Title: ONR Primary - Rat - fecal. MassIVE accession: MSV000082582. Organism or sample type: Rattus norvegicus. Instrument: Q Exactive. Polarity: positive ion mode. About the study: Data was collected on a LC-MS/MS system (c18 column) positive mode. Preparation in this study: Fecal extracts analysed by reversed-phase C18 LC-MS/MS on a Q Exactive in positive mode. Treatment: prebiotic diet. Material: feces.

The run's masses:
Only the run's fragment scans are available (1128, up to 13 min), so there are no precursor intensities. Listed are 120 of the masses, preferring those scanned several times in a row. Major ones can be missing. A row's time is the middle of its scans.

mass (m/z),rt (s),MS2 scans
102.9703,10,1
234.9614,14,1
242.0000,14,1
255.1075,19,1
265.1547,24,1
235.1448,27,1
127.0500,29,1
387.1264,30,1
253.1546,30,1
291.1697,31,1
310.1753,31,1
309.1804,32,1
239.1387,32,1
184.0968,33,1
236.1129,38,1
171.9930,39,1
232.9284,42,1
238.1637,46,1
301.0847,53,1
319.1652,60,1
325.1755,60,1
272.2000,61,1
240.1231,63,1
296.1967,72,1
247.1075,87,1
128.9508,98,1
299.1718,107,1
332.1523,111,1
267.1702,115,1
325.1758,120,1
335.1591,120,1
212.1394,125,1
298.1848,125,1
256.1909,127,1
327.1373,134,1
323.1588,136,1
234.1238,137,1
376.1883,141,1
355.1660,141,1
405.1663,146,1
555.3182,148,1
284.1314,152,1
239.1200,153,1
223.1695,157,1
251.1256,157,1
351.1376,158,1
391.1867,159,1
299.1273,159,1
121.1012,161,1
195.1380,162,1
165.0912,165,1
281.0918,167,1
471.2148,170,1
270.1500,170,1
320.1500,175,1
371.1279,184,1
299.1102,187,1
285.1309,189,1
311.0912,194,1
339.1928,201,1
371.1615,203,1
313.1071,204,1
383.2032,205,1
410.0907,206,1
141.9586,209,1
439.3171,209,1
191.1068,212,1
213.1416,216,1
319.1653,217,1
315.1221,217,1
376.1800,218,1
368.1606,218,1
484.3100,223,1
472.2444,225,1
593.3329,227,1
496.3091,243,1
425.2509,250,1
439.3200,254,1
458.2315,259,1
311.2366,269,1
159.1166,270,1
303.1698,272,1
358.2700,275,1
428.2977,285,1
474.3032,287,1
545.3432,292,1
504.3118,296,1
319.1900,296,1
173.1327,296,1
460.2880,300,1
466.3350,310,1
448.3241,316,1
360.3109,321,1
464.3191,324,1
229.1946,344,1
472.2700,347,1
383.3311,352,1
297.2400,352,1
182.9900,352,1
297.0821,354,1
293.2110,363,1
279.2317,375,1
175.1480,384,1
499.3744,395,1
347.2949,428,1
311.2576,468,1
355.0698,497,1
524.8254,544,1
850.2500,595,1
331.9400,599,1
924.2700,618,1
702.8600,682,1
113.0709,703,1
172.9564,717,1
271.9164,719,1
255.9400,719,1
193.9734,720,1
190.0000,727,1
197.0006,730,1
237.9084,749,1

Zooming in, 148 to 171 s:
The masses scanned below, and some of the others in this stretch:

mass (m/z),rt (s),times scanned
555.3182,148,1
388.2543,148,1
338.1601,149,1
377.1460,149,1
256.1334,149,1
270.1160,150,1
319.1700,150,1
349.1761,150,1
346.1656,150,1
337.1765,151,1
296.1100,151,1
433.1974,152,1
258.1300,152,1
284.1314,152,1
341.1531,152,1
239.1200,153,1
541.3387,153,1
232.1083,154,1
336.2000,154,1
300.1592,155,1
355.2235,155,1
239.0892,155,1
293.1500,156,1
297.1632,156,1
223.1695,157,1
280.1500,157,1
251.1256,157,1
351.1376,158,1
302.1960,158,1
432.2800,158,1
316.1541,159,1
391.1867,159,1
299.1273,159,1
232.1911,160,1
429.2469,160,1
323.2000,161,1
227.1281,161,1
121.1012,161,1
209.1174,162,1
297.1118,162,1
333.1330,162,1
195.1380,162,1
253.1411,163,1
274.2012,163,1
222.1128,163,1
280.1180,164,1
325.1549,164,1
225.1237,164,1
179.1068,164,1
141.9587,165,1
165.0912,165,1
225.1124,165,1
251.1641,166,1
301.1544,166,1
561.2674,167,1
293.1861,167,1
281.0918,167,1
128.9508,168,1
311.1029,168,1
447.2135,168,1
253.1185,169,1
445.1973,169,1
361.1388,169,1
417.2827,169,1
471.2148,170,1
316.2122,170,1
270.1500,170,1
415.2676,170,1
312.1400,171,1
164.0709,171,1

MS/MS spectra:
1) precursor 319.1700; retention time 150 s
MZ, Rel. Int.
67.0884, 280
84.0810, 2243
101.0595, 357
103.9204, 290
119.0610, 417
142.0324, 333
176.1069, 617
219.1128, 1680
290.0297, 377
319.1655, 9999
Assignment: By mass alone: 119.0610 C7H7N2+, 84.0810 C5H10N+.

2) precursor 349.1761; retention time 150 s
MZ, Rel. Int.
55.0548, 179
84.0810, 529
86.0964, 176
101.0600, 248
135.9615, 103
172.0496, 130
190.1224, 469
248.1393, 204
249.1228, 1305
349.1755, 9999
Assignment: By mass alone: 101.0600 C5H9O2+, 86.0964 C5H12N+, 84.0810 C5H10N+, 55.0548 C4H7+.

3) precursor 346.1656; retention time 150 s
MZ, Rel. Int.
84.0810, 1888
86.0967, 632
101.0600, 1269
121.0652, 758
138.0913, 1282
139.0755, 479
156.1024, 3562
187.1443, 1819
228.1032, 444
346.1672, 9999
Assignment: Ion formula probably C19H24NO5+. A better scan would help confirm this. (p = 0.73).
Peak formulas, by exact mass: 84.0810 C5H10N+; 86.0967 C5H12N+; 101.0600 C5H9O2+; 121.0652 C8H9O+; 138.0913 C8H12NO+; 139.0755 C8H11O2+; 156.1024 C8H14NO2+ (loss of C11H10O3); 228.1032 C14H14NO2+ (loss of C5H10O3); 346.1672 C19H24NO5+ precursor

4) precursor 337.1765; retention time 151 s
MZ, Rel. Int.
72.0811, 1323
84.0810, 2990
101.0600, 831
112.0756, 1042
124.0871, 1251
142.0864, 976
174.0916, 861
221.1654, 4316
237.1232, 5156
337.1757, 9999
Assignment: Tentative formulas, best first: C17H25N2O5+ 0.76. If right, neutral C17H24N2O5, [M+H]+. If C17H25N2O5+: peaks explained: 237.1232 C12H17N2O3+, 221.1654 C13H21N2O+, 174.0916 C11H12NO+, 142.0864 C7H12NO2+, 112.0756 C6H10NO+, 101.0600 C5H9O2+, 84.0810 C5H10N+, 72.0811 C4H10N+.

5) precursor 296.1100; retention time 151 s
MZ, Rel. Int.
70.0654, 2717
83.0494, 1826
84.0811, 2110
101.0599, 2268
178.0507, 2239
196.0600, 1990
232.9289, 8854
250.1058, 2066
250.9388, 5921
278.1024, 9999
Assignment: Precursor loses CH2O2 to 250.1058. By mass alone: 101.0599 C5H9O2+, 84.0811 C5H10N+, 83.0494 C5H7O+, 70.0654 C4H8N+.

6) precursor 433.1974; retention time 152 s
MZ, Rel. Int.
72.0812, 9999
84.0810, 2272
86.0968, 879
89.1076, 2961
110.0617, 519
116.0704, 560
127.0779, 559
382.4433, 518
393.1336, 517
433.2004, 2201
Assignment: By mass alone: 116.0704 C5H10NO2+, 89.1076 C4H13N2+, 86.0968 C5H12N+, 84.0810 C5H10N+, 72.0812 C4H10N+. Tentative formulas, best first: C22H29N2O7+ 0.33.

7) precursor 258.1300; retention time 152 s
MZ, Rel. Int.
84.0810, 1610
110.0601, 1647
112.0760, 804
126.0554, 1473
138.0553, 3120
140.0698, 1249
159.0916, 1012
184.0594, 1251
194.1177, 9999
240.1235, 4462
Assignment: Ion formula probably C16H18NO2+. The selected precursor is its M+2 isotope peak.

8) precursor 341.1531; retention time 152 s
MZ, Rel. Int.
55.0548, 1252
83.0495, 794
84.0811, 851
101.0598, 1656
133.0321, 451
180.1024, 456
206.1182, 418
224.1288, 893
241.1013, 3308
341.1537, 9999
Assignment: By mass alone: 101.0598 C5H9O2+, 84.0811 C5H10N+, 83.0495 C5H7O+, 55.0548 C4H7+. Tentative formulas, best first: C16H25N2O4S+ 0.46.

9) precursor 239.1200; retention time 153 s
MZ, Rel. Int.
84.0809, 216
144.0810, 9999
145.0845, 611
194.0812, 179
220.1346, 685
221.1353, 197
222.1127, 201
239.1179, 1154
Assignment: Likely formula C15H14N2O ([M+H]+, ion C15H15N2O+). (p = 0.83).
Peak formulas, by exact mass: 144.0810 C10H10N+ (loss of C5H5NO); 239.1179 C15H15N2O+ precursor

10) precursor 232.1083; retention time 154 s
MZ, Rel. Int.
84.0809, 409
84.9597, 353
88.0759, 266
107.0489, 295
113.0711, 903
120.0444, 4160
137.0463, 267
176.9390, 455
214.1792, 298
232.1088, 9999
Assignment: Ion formula probably C12H14N3O2+. A better scan would help confirm this. (p = 0.69).
Chance of each structure for C12H13N3O2 [M+H]+: Farampator, O=C(c1ccc2nonc2c1)N1CCCCC1, p=0.14; something else, p=0.86
Peak formulas, by exact mass: 84.0809 C5H10N+ (loss of C7H4N2O2); 88.0759 C4H10NO+ (loss of C8H4N2O); 107.0489 C7H7O+ (loss of C5H7N3O); 113.0711 C5H9N2O+ (loss of C7H5NO); 120.0444 C7H6NO+ (loss of C5H8N2O); 232.1088 C12H14N3O2+ precursor

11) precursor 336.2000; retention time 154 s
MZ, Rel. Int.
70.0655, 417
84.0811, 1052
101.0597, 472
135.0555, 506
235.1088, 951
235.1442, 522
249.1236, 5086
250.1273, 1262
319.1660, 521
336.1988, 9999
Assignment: By mass alone: 101.0597 C5H9O2+, 84.0811 C5H10N+, 70.0655 C4H8N+.

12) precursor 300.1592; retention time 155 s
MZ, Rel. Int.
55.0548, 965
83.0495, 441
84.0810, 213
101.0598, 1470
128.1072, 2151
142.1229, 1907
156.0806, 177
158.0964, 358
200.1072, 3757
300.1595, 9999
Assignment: The ion is C18H22NO3+. (p = 0.98).
Peak formulas, by exact mass: 55.0548 C4H7+; 83.0495 C5H7O+; 84.0810 C5H10N+; 101.0598 C5H9O2+ (loss of C13H13NO); 128.1072 C7H14NO+ (loss of C11H8O2); 142.1229 C8H16NO+ (loss of C10H6O2); 156.0806 C11H10N+ (loss of C7H12O3); 158.0964 C11H12N+ (loss of C7H10O3); 200.1072 C13H14NO+ (loss of C5H8O2); 300.1595 C18H22NO3+ precursor

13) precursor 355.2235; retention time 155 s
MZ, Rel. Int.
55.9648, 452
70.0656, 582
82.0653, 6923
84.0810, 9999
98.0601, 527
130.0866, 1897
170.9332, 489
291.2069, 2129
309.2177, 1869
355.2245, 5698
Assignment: Likely formula C18H30N2O5 ([M+H]+, ion C18H31N2O5+). A better scan would help confirm this. (p = 0.70).
Peak formulas, by exact mass: 70.0656 C4H8N+; 82.0653 C5H8N+; 84.0810 C5H10N+; 98.0601 C5H8NO+; 130.0866 C6H12NO2+; 291.2069 C17H27N2O2+ (loss of CH2O2 + H2O); 309.2177 C17H29N2O3+ (loss of CH2O2); 355.2245 C18H31N2O5+ precursor

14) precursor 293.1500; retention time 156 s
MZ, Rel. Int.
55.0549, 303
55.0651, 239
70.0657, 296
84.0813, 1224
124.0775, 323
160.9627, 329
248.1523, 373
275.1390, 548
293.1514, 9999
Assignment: Ion formula probably C15H21N2O4+. Another ion of the same compound would help confirm this. (p = 0.52).
Peak formulas, by exact mass: 55.0549 C4H7+; 70.0657 C4H8N+; 84.0813 C5H10N+; 248.1523 C14H20N2O2+•; 275.1390 C15H19N2O3+ (loss of H2O); 293.1514 C15H21N2O4+ precursor

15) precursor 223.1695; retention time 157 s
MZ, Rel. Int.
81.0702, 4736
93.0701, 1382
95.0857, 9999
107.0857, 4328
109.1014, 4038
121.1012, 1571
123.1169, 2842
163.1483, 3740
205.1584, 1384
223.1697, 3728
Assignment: The ion is C14H23O2+. (p = 1.00).
Peak formulas, by exact mass: 81.0702 C6H9+ (loss of C8H14O2); 93.0701 C7H9+ (loss of C7H14O2); 95.0857 C7H11+ (loss of C7H12O2); 107.0857 C8H11+ (loss of C6H12O2); 109.1014 C8H13+ (loss of C6H10O2); 121.1012 C9H13+ (loss of C5H10O2); 123.1169 C9H15+ (loss of C5H8O2); 163.1483 C12H19+ (loss of C2H4O2); 205.1584 C14H21O+ (loss of H2O); 223.1697 C14H23O2+ precursor

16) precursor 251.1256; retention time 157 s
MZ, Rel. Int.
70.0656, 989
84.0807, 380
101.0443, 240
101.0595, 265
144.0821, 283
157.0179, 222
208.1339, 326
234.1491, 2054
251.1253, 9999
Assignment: By mass alone: 84.0807 C5H10N+, 70.0656 C4H8N+.

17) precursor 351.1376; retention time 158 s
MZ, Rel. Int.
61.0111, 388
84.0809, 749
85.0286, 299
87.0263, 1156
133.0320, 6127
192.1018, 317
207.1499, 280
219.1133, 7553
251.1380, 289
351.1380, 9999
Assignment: Tentative formulas, best first: C17H23N2O4S+ 0.76. If right, neutral C17H22N2O4S, [M+H]+. If C17H23N2O4S+: fragments: 219.1133 C12H15N2O2+, 192.1018 C11H14NO2+, 133.0320 C5H9O2S+, 87.0263 C4H7S+, 84.0809 C5H10N+, 61.0111 C2H5S+.

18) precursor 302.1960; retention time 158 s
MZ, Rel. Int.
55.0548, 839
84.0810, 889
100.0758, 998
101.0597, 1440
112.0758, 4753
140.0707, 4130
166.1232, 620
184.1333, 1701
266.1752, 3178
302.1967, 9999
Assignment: Likely formula C15H27NO5 ([M+H]+, ion C15H28NO5+). (p = 0.92).
Peak formulas, by exact mass: 55.0548 C4H7+; 84.0810 C5H10N+; 100.0758 C5H10NO+; 101.0597 C5H9O2+; 112.0758 C6H10NO+ (loss of C9H18O4); 140.0707 C7H10NO2+ (loss of C8H18O3); 166.1232 C10H16NO+ (loss of C5H12O4); 184.1333 C10H18NO2+ (loss of C5H10O3); 266.1752 C15H24NO3+ (loss of 2 H2O); 302.1967 C15H28NO5+ precursor

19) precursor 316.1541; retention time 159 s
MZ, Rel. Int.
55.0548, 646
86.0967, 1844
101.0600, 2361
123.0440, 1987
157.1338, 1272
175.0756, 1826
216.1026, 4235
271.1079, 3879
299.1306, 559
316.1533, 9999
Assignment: Ion formula probably C18H22NO4+. (p = 0.59).
Peak formulas, by exact mass: 55.0548 C4H7+; 86.0967 C5H12N+; 101.0600 C5H9O2+; 123.0440 C7H7O2+ (loss of C11H15NO2); 175.0756 C11H11O2+ (loss of C7H11NO2); 216.1026 C13H14NO2+ (loss of C5H8O2); 316.1533 C18H22NO4+ precursor

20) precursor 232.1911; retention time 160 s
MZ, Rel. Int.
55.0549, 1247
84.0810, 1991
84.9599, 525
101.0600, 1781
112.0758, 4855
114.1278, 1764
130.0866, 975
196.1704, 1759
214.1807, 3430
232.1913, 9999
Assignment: Likely formula C12H25NO3 ([M+H]+, ion C12H26NO3+). (p = 0.98).
Peak formulas, by exact mass: 55.0549 C4H7+ (loss of C8H19NO3); 84.0810 C5H10N+ (loss of C7H16O3); 101.0600 C5H9O2+ (loss of C7H17NO); 112.0758 C6H10NO+; 114.1278 C7H16N+ (loss of C5H10O3); 130.0866 C6H12NO2+ (loss of C6H14O); 196.1704 C12H22NO+ (loss of 2 H2O); 214.1807 C12H24NO2+ (loss of H2O); 232.1913 C12H26NO3+ precursor

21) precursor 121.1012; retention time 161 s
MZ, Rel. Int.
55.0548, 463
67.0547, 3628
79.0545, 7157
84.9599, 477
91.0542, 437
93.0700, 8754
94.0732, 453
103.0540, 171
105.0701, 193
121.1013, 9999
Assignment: The ion is C9H13+. (p = 1.00).
Peak formulas, by exact mass: 55.0548 C4H7+ (loss of C5H6); 67.0547 C5H7+ (loss of C4H6); 79.0545 C6H7+ (loss of C3H6); 91.0542 C7H7+ (loss of C2H6); 93.0700 C7H9+ (loss of C2H4); 121.1013 C9H13+ precursor

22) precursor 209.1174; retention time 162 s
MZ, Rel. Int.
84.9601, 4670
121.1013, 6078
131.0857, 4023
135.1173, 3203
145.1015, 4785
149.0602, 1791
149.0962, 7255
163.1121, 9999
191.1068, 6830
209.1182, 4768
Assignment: The ion is C12H17O3+. (p = 1.00).
Peak formulas, by exact mass: 121.1013 C9H13+ (loss of C3H4O3); 131.0857 C10H11+ (loss of C2H6O3); 135.1173 C10H15+ (loss of C2H2O3); 145.1015 C11H13+ (loss of CH2O2 + H2O); 149.0602 C9H9O2+ (loss of C3H8O); 149.0962 C10H13O+ (loss of C2H4O2); 163.1121 C11H15O+ (loss of CH2O2); 191.1068 C12H15O2+ (loss of H2O); 209.1182 C12H17O3+ precursor

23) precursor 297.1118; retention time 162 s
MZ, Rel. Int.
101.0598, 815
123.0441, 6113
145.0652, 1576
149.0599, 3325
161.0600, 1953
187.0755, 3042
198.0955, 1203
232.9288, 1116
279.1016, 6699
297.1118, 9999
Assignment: The ion is C18H17O4+. (p = 1.00).
Peak formulas, by exact mass: 101.0598 C5H9O2+ (loss of C13H8O2); 123.0441 C7H7O2+ (loss of C11H10O2); 145.0652 C10H9O+ (loss of C8H8O3); 149.0599 C9H9O2+ (loss of C9H8O2); 161.0600 C10H9O2+ (loss of C8H8O2); 187.0755 C12H11O2+ (loss of C6H6O2); 279.1016 C18H15O3+ (loss of H2O); 297.1118 C18H17O4+ precursor

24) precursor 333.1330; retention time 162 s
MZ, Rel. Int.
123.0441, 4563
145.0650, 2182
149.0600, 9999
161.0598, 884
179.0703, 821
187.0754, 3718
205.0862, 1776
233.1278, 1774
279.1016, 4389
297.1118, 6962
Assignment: The ion is C18H21O6+. (p = 1.00).
Peak formulas, by exact mass: 123.0441 C7H7O2+; 145.0650 C10H9O+ (loss of C8H12O5); 149.0600 C9H9O2+ (loss of C9H12O4); 161.0598 C10H9O2+ (loss of C8H12O4); 179.0703 C10H11O3+ (loss of C8H10O3); 187.0754 C12H11O2+ (loss of C6H10O4); 205.0862 C12H13O3+ (loss of C6H8O3); 279.1016 C18H15O3+ (loss of 3 H2O); 297.1118 C18H17O4+ (loss of 2 H2O)

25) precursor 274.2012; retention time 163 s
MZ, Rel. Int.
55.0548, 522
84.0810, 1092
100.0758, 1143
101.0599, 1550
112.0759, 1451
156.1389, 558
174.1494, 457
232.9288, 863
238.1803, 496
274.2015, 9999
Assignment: Likely formula C14H27NO4 ([M+H]+, ion C14H28NO4+). (p = 0.97). Likely class: Fatty Acyls.
Chance of each structure for C14H27NO4 [M+H]+: O=C(O)CCCCCCCCNCCCCC(=O)O (in silico), p=0.13; something else, p=0.87
Peak formulas, by exact mass: 55.0548 C4H7+; 84.0810 C5H10N+ (loss of C9H18O4); 100.0758 C5H10NO+ (loss of C9H18O3); 101.0599 C5H9O2+ (loss of C9H19NO2); 112.0759 C6H10NO+ (loss of C8H18O3); 156.1389 C9H18NO+ (loss of C5H10O3); 174.1494 C9H20NO2+ (loss of C5H8O2); 238.1803 C14H24NO2+ (loss of 2 H2O); 274.2015 C14H28NO4+ precursor

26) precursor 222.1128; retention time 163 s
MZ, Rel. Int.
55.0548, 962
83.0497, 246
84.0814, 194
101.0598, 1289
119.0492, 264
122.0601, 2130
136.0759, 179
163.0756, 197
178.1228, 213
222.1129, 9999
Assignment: The ion is C12H16NO3+. (p = 0.98).
Chance of each structure for C12H16NO3 [M]+: CC(=O)c1ccc[n+](CCCCC(=O)O)c1 (in silico), p=0.20; something else, p=0.80
Peak formulas, by exact mass: 55.0548 C4H7+ (loss of C8H9NO3); 83.0497 C5H7O+ (loss of C7H9NO2); 84.0814 C5H10N+ (loss of C7H6O3); 101.0598 C5H9O2+ (loss of C7H7NO); 119.0492 C8H7O+ (loss of C4H9NO2); 122.0601 C7H8NO+ (loss of C5H8O2); 136.0759 C8H10NO+ (loss of C4H6O2); 163.0756 C10H11O2+ (loss of C2H5NO); 178.1228 C11H16NO+ (loss of CO2); 222.1129 C12H16NO3+ precursor

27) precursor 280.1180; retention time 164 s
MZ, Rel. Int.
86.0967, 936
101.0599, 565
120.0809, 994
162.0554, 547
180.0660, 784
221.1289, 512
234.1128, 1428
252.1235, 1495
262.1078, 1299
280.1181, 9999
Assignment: The ion is C14H18NO5+. (p = 0.98).
Peak formulas, by exact mass: 86.0967 C5H12N+ (loss of C9H6O5); 101.0599 C5H9O2+ (loss of C9H9NO3); 120.0809 C8H10N+ (loss of C6H8O5); 162.0554 C9H8NO2+ (loss of C5H10O3); 180.0660 C9H10NO3+ (loss of C5H8O2); 234.1128 C13H16NO3+ (loss of CH2O2); 252.1235 C13H18NO4+ (loss of CO); 262.1078 C14H16NO4+ (loss of H2O); 280.1181 C14H18NO5+ precursor

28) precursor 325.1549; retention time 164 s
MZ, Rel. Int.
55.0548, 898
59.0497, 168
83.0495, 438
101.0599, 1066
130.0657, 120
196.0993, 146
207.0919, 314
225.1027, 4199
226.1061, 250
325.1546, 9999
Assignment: Best formula C19H20N2O3 as [M+H]+; not identified further.
Peak formulas, by exact mass: 55.0548 C4H7+; 59.0497 C3H7O+; 83.0495 C5H7O+; 101.0599 C5H9O2+; 207.0919 C14H11N2+ (loss of C5H10O3); 225.1027 C14H13N2O+ (loss of C5H8O2); 325.1546 C19H21N2O3+ precursor

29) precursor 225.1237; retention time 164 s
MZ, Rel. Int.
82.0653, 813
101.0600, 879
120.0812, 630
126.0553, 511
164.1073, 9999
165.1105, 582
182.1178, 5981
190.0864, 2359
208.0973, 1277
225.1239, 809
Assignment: Likely formula C11H16N2O3 ([M+H]+, ion C11H17N2O3+). (p = 0.86).
Peak formulas, by exact mass: 82.0653 C5H8N+ (loss of C6H9NO3); 101.0600 C5H9O2+ (loss of C6H8N2O); 120.0812 C8H10N+ (loss of C3H7NO3); 126.0553 C6H8NO2+ (loss of C5H9NO); 164.1073 C10H14NO+ (loss of CH3NO2); 182.1178 C10H16NO2+ (loss of HNCO); 190.0864 C11H12NO2+ (loss of H2O + NH3); 208.0973 C11H14NO3+ (loss of NH3); 225.1239 C11H17N2O3+ precursor

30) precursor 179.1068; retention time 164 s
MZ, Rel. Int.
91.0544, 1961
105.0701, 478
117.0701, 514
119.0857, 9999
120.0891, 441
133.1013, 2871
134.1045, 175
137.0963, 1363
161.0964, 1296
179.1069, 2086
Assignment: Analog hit: 3-hydroxy-4,6-nonadienoic acid | CCC=CC=CC(O)CC(=O)O | [M+H-H2O]+ | delta +26.0157 | +C2H2. 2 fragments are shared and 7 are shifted. That gives C11H15O2+. Reads as C2H2 more (two carbons and a double bond). Treat the relationship as a lead only.
Peak formulas, by exact mass: 91.0544 C7H7+ (loss of C4H8O2); 105.0701 C8H9+ (loss of C3H6O2); 117.0701 C9H9+ (loss of C2H6O2); 119.0857 C9H11+ (loss of C2H4O2); 133.1013 C10H13+ (loss of CH2O2); 137.0963 C9H13O+ (loss of C2H2O); 161.0964 C11H13O+ (loss of H2O); 179.1069 C11H15O2+ precursor

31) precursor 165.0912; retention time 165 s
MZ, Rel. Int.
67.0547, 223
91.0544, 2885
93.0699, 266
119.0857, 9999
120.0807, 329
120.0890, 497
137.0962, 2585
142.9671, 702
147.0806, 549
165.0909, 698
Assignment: The ion is C10H13O2+. (p = 1.00).
Peak formulas, by exact mass: 91.0544 C7H7+ (loss of C3H6O2); 119.0857 C9H11+ (loss of CH2O2); 137.0962 C9H13O+ (loss of CO); 147.0806 C10H11O+ (loss of H2O); 165.0909 C10H13O2+ precursor

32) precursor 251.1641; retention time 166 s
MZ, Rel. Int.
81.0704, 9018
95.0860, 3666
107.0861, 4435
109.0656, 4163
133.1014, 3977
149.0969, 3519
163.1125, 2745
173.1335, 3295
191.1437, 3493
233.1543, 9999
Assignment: Level 4: C15H23O3+.
Peak formulas, by exact mass: 81.0704 C6H9+ (loss of C9H14O3); 95.0860 C7H11+ (loss of C8H12O3); 107.0861 C8H11+ (loss of C7H12O3); 109.0656 C7H9O+ (loss of C8H14O2); 133.1014 C10H13+ (loss of C5H10O3); 149.0969 C10H13O+ (loss of C5H10O2); 163.1125 C11H15O+ (loss of C4H8O2); 173.1335 C13H17+ (loss of C2H6O3); 191.1437 C13H19O+ (loss of C2H4O2); 233.1543 C15H21O2+ (loss of H2O)

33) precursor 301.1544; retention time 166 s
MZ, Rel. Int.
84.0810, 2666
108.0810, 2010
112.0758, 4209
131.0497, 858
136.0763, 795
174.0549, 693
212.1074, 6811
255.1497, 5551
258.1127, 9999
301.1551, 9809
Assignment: The ion is C17H21N2O3+. (p = 0.98). Likely class: Carboxylic acids and derivatives.
Peak formulas, by exact mass: 84.0810 C5H10N+; 108.0810 C7H10N+ (loss of C10H11NO3); 112.0758 C6H10NO+ (loss of C11H11NO2); 131.0497 C9H7O+ (loss of C8H14N2O2); 136.0763 C8H10NO+ (loss of C9H11NO2); 174.0549 C10H8NO2+ (loss of C7H13NO); 212.1074 C14H14NO+ (loss of C3H7NO2); 255.1497 C16H19N2O+ (loss of CH2O2); 258.1127 C15H16NO3+ (loss of C2H5N); 301.1551 C17H21N2O3+ precursor

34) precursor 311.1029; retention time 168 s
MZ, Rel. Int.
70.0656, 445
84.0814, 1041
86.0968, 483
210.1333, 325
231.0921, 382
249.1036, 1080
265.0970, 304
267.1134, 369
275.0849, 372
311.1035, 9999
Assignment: Best formula C17H14N2O4 as [M+H]+; not identified further.
Peak formulas, by exact mass: 70.0656 C4H8N+; 231.0921 C16H11N2+ (loss of CH4O4); 249.1036 C16H13N2O+ (loss of CH2O3); 265.0970 C16H13N2O2+ (loss of CH2O2); 267.1134 C16H15N2O2+ (loss of CO2); 311.1035 C17H15N2O4+ precursor

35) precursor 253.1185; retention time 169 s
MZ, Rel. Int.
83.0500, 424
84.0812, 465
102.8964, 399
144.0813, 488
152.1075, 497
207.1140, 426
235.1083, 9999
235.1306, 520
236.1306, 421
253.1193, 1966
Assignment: Likely formula C12H16N2O4 ([M+H]+, ion C12H17N2O4+). (p = 0.93).
Chance of each structure for C12H16N2O4 [M+H]+: 3-ethyl-2,5-pyrazinedipropanoic acid, CCc1nc(CCC(=O)O)cnc1CCC(=O)O, p=0.32; Cc1nc(CCC(=O)O)c(C)nc1CCC(=O)O, p=0.13; OCC1Cc2nc3c(nc2CO1)C(CO)OCC3, p=0.05; something else, p=0.50
Peak formulas, by exact mass: 83.0500 C5H7O+ (loss of C7H10N2O3); 84.0812 C5H10N+ (loss of C7H7NO4); 144.0813 C10H10N+ (loss of C2H7NO4); 152.1075 C9H14NO+ (loss of C3H3NO3); 207.1140 C11H15N2O2+ (loss of CH2O2); 235.1083 C12H15N2O3+ (loss of H2O); 253.1193 C12H17N2O4+ precursor

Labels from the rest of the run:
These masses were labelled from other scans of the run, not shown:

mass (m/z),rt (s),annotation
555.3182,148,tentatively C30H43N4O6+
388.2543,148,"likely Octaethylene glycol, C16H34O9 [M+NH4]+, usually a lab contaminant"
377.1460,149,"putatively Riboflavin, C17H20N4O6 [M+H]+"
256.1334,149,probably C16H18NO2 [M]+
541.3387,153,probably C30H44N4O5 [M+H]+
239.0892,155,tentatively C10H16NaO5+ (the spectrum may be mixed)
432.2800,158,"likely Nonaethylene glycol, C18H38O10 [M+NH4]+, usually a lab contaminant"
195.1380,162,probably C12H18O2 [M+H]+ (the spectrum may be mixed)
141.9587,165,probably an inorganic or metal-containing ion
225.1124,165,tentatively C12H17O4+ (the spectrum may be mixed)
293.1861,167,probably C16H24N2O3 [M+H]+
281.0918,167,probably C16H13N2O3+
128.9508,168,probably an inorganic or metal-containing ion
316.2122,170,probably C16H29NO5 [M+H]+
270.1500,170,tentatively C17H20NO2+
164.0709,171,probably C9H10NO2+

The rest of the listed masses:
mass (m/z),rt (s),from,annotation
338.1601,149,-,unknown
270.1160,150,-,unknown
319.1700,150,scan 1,unknown
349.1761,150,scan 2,unknown
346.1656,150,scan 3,tentatively C19H24NO5+
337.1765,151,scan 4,unknown
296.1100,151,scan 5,unknown
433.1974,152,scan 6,unknown
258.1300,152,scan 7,perhaps an isotope peak of C16H18NO2+
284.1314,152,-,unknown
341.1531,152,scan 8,unknown
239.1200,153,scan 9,probably C15H14N2O [M+H]+
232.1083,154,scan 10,tentatively C12H14N3O2+
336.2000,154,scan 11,unknown
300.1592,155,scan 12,C18H22NO3+
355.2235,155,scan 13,probably C18H30N2O5 [M+H]+
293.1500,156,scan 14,tentatively C15H21N2O4+
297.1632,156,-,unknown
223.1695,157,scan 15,C14H23O2+
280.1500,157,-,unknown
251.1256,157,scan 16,unknown
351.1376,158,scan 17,unknown
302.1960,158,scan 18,probably C15H27NO5 [M+H]+
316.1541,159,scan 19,tentatively C18H22NO4+
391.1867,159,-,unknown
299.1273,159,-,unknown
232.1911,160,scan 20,probably C12H25NO3 [M+H]+
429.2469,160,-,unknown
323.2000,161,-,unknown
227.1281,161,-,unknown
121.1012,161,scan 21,C9H13+
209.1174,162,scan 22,C12H17O3+
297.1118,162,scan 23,C18H17O4+
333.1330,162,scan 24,C18H21O6+
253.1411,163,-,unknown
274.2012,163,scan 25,probably C14H27NO4 [M+H]+
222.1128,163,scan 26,C12H16NO3+
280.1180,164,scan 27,C14H18NO5+
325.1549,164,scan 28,probably C19H20N2O3 [M+H]+
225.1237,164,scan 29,probably C11H16N2O3 [M+H]+
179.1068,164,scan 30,C11H15O2+
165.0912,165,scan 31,C10H13O2+
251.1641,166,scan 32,C15H23O3+
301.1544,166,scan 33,C17H21N2O3+
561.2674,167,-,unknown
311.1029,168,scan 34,probably C17H14N2O4 [M+H]+
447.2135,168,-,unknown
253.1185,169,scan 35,probably C12H16N2O4 [M+H]+
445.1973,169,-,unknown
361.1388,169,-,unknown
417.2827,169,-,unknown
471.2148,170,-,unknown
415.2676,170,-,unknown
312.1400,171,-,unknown